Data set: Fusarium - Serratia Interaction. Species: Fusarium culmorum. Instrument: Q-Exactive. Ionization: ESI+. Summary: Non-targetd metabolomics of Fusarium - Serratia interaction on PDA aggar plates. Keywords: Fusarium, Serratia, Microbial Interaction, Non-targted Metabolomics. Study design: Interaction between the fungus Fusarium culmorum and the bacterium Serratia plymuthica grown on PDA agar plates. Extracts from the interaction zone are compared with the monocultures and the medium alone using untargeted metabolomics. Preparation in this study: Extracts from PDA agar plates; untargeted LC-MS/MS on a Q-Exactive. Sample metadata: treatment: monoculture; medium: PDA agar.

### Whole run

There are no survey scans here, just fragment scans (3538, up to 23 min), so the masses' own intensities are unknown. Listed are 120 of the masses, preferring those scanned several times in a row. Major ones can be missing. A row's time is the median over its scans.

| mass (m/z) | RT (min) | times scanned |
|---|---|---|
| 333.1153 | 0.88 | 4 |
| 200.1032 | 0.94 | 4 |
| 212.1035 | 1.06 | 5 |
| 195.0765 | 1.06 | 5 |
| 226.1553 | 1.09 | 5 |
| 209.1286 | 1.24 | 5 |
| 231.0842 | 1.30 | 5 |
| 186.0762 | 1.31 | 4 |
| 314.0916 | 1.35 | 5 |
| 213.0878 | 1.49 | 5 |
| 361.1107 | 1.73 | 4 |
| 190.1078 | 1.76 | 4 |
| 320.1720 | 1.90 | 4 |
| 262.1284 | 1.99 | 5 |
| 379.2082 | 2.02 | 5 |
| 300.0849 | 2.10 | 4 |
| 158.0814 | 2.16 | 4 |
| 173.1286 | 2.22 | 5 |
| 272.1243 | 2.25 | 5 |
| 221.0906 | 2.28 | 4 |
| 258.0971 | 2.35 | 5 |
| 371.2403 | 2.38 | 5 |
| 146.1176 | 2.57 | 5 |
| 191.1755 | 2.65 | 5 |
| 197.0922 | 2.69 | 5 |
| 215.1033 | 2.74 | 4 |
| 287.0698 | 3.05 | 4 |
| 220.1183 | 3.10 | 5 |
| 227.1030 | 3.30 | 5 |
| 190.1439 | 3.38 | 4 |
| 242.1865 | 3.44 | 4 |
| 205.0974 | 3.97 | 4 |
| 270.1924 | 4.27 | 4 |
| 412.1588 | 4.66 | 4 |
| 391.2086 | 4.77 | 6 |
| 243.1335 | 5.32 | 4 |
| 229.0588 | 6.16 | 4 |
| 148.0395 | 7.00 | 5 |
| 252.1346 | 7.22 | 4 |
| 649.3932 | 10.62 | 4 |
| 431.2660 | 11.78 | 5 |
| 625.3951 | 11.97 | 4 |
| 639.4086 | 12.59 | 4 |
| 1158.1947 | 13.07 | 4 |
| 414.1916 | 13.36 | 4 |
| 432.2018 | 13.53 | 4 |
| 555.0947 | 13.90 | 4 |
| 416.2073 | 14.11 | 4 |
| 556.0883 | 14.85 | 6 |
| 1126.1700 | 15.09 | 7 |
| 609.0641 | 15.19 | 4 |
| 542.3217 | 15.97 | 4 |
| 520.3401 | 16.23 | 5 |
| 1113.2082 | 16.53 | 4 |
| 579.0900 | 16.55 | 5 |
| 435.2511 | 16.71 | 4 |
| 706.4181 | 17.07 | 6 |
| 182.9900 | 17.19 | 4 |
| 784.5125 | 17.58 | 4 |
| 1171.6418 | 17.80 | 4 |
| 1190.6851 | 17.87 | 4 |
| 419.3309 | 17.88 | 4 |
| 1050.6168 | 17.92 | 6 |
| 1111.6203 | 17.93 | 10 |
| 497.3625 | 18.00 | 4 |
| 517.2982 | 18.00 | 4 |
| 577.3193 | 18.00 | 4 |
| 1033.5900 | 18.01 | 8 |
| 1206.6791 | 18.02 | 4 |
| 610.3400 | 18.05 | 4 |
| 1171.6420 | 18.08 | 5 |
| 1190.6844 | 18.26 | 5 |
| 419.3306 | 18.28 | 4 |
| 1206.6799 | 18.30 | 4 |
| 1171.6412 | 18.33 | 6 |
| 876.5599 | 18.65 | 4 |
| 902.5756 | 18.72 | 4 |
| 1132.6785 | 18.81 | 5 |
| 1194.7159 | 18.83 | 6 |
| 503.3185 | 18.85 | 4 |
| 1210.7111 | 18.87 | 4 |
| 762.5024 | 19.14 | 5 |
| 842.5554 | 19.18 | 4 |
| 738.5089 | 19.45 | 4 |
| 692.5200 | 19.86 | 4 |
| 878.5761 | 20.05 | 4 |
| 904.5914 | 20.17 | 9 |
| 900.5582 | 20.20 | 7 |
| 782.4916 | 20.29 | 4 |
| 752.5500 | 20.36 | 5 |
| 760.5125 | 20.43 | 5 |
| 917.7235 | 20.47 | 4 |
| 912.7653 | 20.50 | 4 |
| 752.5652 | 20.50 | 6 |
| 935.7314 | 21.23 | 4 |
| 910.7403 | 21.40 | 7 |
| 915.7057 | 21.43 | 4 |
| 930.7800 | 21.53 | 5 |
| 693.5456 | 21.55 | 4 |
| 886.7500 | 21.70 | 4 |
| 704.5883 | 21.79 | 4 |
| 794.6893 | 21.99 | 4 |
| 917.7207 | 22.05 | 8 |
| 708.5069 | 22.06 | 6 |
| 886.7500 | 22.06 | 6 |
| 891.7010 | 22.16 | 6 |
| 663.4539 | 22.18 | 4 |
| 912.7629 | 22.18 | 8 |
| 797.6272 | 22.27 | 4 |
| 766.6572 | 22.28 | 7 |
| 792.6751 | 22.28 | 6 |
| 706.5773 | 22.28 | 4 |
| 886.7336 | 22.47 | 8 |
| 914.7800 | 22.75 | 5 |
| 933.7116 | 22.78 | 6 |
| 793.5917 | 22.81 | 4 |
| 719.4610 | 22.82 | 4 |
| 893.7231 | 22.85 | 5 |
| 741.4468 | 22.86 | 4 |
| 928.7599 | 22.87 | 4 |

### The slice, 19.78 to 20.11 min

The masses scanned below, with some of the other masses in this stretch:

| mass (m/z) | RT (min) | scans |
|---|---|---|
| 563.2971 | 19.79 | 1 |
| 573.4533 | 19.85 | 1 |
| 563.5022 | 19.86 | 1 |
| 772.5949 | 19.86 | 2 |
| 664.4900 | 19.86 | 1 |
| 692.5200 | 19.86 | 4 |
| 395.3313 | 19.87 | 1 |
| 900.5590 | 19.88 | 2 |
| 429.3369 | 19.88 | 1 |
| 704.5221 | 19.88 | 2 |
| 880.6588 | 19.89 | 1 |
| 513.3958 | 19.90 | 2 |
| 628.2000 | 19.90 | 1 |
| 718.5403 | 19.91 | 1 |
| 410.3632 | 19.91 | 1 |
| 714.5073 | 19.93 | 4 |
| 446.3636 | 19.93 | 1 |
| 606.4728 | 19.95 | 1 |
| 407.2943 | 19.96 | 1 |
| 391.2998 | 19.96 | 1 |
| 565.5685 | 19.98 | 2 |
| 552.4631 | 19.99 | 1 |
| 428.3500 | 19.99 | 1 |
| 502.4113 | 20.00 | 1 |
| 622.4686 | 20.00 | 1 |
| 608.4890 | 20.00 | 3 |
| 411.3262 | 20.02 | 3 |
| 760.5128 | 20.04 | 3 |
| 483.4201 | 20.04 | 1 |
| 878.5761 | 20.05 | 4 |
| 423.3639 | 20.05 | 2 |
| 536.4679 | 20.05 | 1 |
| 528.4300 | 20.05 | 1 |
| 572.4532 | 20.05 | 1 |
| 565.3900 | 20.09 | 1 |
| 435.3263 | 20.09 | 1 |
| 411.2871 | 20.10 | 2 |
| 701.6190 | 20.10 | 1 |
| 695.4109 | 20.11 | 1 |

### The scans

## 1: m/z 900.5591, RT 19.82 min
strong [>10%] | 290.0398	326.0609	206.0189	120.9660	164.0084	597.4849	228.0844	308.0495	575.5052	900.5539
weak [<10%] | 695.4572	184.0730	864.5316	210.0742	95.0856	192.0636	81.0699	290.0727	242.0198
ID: Peaks explained: 575.5052 C37H67O4+, 290.0398 C8H14NNaO7P+, 228.0844 C8H15NNaO5+, 210.0742 C8H13NNaO4+, 206.0189 C4H10NNaO5P+, 164.0084 C2H8NNaO4P+. C45H84NNaO13P+; most likely C45H84NO13P as [M+Na]+. No structure assigned. Confidence 0.93.
Chance of each structure for C45H84NO13P [M+Na]+: CCCCCC=CCC=CCCCCCCCC(=O)OC(COC(=O)CCCCCCCCCCCCCCC)COP(=O)(O)OCCNCC1(O)OCC(O)C(O)C1O, p=0.21; CCCCCC=CCC=CCCCCCCCC(=O)OC(COC(=O)CCCCCCCCCCCCCCC)COP(=O)(O)OCCNC1OC(CO)C(O)C(O)C1O, p=0.04; other, p=0.75

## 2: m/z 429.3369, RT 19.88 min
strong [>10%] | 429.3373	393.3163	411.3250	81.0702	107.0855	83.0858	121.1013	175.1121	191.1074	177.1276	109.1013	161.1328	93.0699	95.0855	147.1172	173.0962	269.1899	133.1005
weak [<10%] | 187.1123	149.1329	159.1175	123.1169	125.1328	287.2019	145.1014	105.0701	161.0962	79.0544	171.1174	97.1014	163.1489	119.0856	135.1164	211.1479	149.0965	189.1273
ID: The ion is C28H45O3+. This ion alone may not settle the call. Confidence 0.95.

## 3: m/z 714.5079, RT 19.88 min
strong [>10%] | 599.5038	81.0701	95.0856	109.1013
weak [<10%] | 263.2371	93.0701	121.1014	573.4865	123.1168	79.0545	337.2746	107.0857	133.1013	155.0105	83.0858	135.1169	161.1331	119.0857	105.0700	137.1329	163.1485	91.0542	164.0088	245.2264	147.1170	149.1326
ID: Peaks explained: 263.2371 C18H31O+, 109.1013 C8H13+, 95.0856 C7H11+, 81.0701 C6H9+. The ion is C39H73NO8P+. Confidence 0.96.

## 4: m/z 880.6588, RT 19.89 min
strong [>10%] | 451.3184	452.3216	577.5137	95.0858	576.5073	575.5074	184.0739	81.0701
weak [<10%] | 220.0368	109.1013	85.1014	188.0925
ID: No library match. No confident formula. By mass alone: 109.1013 C8H13+, 95.0858 C7H11+, 81.0701 C6H9+.

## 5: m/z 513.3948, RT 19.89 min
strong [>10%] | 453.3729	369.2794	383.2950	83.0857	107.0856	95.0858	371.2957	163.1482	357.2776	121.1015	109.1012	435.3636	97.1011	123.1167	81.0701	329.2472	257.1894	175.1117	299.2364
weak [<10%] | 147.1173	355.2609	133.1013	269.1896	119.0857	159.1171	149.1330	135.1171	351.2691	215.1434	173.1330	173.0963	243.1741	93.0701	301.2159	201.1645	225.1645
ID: Assigned product ions: 453.3729 C31H49O2+, 369.2794 C25H37O2+. The ion is C33H53O4+. Confidence 0.99.

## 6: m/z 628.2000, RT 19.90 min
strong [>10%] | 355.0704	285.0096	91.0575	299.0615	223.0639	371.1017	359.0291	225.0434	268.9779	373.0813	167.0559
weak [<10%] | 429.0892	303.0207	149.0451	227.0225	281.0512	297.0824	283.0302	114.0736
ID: Reads as siloxane background ion. Confidence 0.95.

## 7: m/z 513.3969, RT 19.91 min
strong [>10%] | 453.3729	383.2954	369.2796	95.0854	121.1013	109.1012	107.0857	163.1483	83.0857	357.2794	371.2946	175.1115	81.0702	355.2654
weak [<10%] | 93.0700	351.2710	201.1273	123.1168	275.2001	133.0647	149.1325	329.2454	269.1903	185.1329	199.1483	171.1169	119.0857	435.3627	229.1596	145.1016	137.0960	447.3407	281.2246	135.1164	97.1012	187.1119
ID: Assigned product ions: 453.3729 C31H49O2+, 383.2954 C26H39O2+, 369.2796 C25H37O2+, 121.1013 C9H13+, 109.1012 C8H13+, 95.0854 C7H11+. The ion is C33H53O4+. Confidence 0.99.

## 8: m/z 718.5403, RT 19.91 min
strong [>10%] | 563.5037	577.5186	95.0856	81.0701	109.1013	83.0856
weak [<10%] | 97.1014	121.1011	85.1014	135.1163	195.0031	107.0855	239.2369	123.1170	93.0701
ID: Fragment formulas: 577.5186 C37H69O4+, 563.5037 C36H67O4+, 95.0856 C7H11+. PE 34:1, C39H76NO8P, [M+H]+; phosphatidylethanolamine by its class-specific fragments.

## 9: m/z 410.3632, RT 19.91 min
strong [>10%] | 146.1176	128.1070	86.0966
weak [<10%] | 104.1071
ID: Assigned ions: 146.1176 C7H16NO2+, 128.1070 C7H14NO+. C25H48NO3+; most likely C25H47NO3 as [M+H]+. No structure assigned. Confidence 0.89. Likely class: Fatty Acyls.

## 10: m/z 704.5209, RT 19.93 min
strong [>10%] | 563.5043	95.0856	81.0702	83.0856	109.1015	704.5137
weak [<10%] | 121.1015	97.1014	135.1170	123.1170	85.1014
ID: Fragments: 563.5043 C36H67O4+, 95.0856 C7H11+, 81.0702 C6H9+. Level 3: PE 33:1 | C38H74NO8P | [M+H]+. Only the total of carbons and double bonds is known.

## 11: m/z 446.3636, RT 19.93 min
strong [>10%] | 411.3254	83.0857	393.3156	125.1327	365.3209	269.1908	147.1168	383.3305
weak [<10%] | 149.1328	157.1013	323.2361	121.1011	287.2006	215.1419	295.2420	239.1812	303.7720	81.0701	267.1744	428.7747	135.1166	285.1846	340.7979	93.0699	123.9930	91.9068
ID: Peaks explained: 411.3254 C28H43O2+, 393.3156 C28H41O+, 365.3209 C27H41+, 147.1168 C11H15+, 125.1327 C9H17+, 83.0857 C6H11+. C28H48NO3+; most likely C28H44O3 as [M+NH4]+. No structure assigned. Confidence 0.98.
Chance of each structure for C28H44O3 [M+NH4]+: Ananstrep C, CC(C)C(C)C=CC(C)C1CCC2C3=C(CCC21C)C1(C)CCC(O)CC12OC2C3O, p=0.08; 3beta,5alpha-dihydroxyergosta-7,22-dien-6-one, CC(C)C(C)C=CC(C)C1CCC2C3=CC(=O)C4(O)CC(O)CCC4(C)C3CCC21C, p=0.07; CC(C)C(C)C=CC(C)C1C(O)(O)CC2C3=CC=C4CC(O)CCC4(C)C3CCC21C, p=0.04; other, p=0.81

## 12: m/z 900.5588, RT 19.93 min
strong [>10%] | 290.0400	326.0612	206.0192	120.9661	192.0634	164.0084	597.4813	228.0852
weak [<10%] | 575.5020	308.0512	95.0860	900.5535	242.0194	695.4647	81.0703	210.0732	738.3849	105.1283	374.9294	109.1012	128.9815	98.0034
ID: Assigned ions: 290.0400 C8H14NNaO7P+, 206.0192 C4H10NNaO5P+. C45H84NNaO13P+; most likely C45H84NO13P as [M+Na]+. No structure assigned. Confidence 0.93.
Chance of each structure for C45H84NO13P [M+Na]+: CCCCCC=CCC=CCCCCCCCC(=O)OC(COC(=O)CCCCCCCCCCCCCCC)COP(=O)(O)OCCNCC1(O)OCC(O)C(O)C1O, p=0.21; CCCCCC=CCC=CCCCCCCCC(=O)OC(COC(=O)CCCCCCCCCCCCCCC)COP(=O)(O)OCCNC1OC(CO)C(O)C(O)C1O, p=0.04; other, p=0.75

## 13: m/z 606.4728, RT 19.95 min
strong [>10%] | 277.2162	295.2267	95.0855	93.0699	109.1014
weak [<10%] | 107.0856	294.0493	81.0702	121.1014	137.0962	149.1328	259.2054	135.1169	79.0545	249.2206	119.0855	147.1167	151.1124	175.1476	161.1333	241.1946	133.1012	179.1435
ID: Tentative composition C36H64NO6+. This ion alone may not settle the call. Confidence 0.87.

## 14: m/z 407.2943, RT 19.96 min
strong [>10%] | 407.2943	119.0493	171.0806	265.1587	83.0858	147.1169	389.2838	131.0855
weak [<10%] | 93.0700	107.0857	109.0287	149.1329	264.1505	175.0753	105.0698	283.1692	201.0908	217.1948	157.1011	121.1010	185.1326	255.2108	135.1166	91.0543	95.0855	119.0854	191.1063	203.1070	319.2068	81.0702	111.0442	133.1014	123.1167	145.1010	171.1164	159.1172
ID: Fragments: 265.1587 C19H21O+, 171.0806 C12H11O+, 119.0493 C8H7O+. Tentative composition C28H39O2+. Confidence 0.63.

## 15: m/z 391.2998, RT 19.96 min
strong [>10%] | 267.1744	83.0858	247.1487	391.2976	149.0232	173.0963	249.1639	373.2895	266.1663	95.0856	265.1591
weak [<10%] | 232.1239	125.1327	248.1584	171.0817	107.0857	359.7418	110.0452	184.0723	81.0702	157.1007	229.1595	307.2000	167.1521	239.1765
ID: Tentative composition C28H39O+. This ion alone may not settle the call. Confidence 0.80.

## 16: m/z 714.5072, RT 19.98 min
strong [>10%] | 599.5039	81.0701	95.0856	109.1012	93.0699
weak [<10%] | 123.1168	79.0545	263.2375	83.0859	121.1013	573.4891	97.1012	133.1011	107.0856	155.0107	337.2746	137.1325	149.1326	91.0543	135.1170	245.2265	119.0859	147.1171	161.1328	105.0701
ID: [M+Na]+ of PE 32:0, C37H74NO8P. This ion alone may not settle the call. Confidence 0.90.

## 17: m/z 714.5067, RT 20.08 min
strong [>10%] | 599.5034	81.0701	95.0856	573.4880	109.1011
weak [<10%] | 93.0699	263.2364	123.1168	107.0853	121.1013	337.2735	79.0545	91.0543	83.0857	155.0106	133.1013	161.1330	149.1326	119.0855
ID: The ion is C39H73NO8P+. Confidence 0.96. Likely class: Glycerophospholipids.

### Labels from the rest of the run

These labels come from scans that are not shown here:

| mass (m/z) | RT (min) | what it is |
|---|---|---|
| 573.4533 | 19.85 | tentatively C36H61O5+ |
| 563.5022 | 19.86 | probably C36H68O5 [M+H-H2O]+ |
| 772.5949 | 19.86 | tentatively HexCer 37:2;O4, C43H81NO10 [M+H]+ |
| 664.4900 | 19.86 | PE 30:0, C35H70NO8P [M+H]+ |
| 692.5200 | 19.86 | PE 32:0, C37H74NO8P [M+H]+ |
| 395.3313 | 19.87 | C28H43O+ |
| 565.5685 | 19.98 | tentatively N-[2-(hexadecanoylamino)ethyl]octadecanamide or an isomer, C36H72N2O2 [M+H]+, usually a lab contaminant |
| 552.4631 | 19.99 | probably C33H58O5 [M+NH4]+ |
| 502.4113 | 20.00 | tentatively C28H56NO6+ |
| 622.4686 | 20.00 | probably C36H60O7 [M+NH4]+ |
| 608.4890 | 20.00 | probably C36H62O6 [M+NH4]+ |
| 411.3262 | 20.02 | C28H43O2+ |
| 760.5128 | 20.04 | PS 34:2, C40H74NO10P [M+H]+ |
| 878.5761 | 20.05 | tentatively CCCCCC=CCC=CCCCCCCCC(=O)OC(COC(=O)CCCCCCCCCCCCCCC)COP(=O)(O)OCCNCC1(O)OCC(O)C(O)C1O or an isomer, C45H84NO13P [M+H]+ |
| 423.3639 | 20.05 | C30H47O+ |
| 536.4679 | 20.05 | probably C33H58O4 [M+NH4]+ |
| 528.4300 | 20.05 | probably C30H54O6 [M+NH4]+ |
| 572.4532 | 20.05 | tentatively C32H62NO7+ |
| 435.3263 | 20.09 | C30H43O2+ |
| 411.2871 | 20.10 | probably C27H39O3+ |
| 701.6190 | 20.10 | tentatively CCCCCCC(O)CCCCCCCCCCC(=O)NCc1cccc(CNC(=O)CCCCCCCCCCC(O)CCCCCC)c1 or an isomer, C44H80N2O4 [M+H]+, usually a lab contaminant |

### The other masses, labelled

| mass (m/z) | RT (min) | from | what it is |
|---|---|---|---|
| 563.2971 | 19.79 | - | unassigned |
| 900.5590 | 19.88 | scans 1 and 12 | probably C45H84NO13P [M+Na]+ |
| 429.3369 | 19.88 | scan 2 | probably C28H45O3+ |
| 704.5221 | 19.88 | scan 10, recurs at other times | PE 33:1, C38H74NO8P [M+H]+ (perhaps background, or a peak's tail) |
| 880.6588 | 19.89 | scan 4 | unassigned |
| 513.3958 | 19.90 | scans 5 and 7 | C33H53O4+ |
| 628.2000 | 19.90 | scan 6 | probably a siloxane background ion |
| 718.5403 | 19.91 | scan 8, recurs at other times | PE 34:1, C39H76NO8P [M+H]+ (perhaps background, or a peak's tail) |
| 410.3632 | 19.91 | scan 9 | probably C25H47NO3 [M+H]+ |
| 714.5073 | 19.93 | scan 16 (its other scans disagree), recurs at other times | likely PE 32:0, C37H74NO8P [M+Na]+ (perhaps background, or a peak's tail) |
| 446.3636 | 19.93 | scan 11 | probably C28H44O3 [M+NH4]+ |
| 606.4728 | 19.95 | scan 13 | tentatively C36H64NO6+ |
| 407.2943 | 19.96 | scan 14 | tentatively C28H39O2+ |
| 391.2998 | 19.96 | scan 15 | tentatively C28H39O+ |
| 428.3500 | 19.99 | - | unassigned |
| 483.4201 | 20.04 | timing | probably [M+H-2H2O]+ of the molecule that gives 536.4679 (C33H58O4) |
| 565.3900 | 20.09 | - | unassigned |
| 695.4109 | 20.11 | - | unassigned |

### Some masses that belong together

- At 20.05 min, 2 masses probably come from one molecule, C33H58O4: 536.4679 [M+NH4]+ and 483.4201 [M+H-2H2O]+.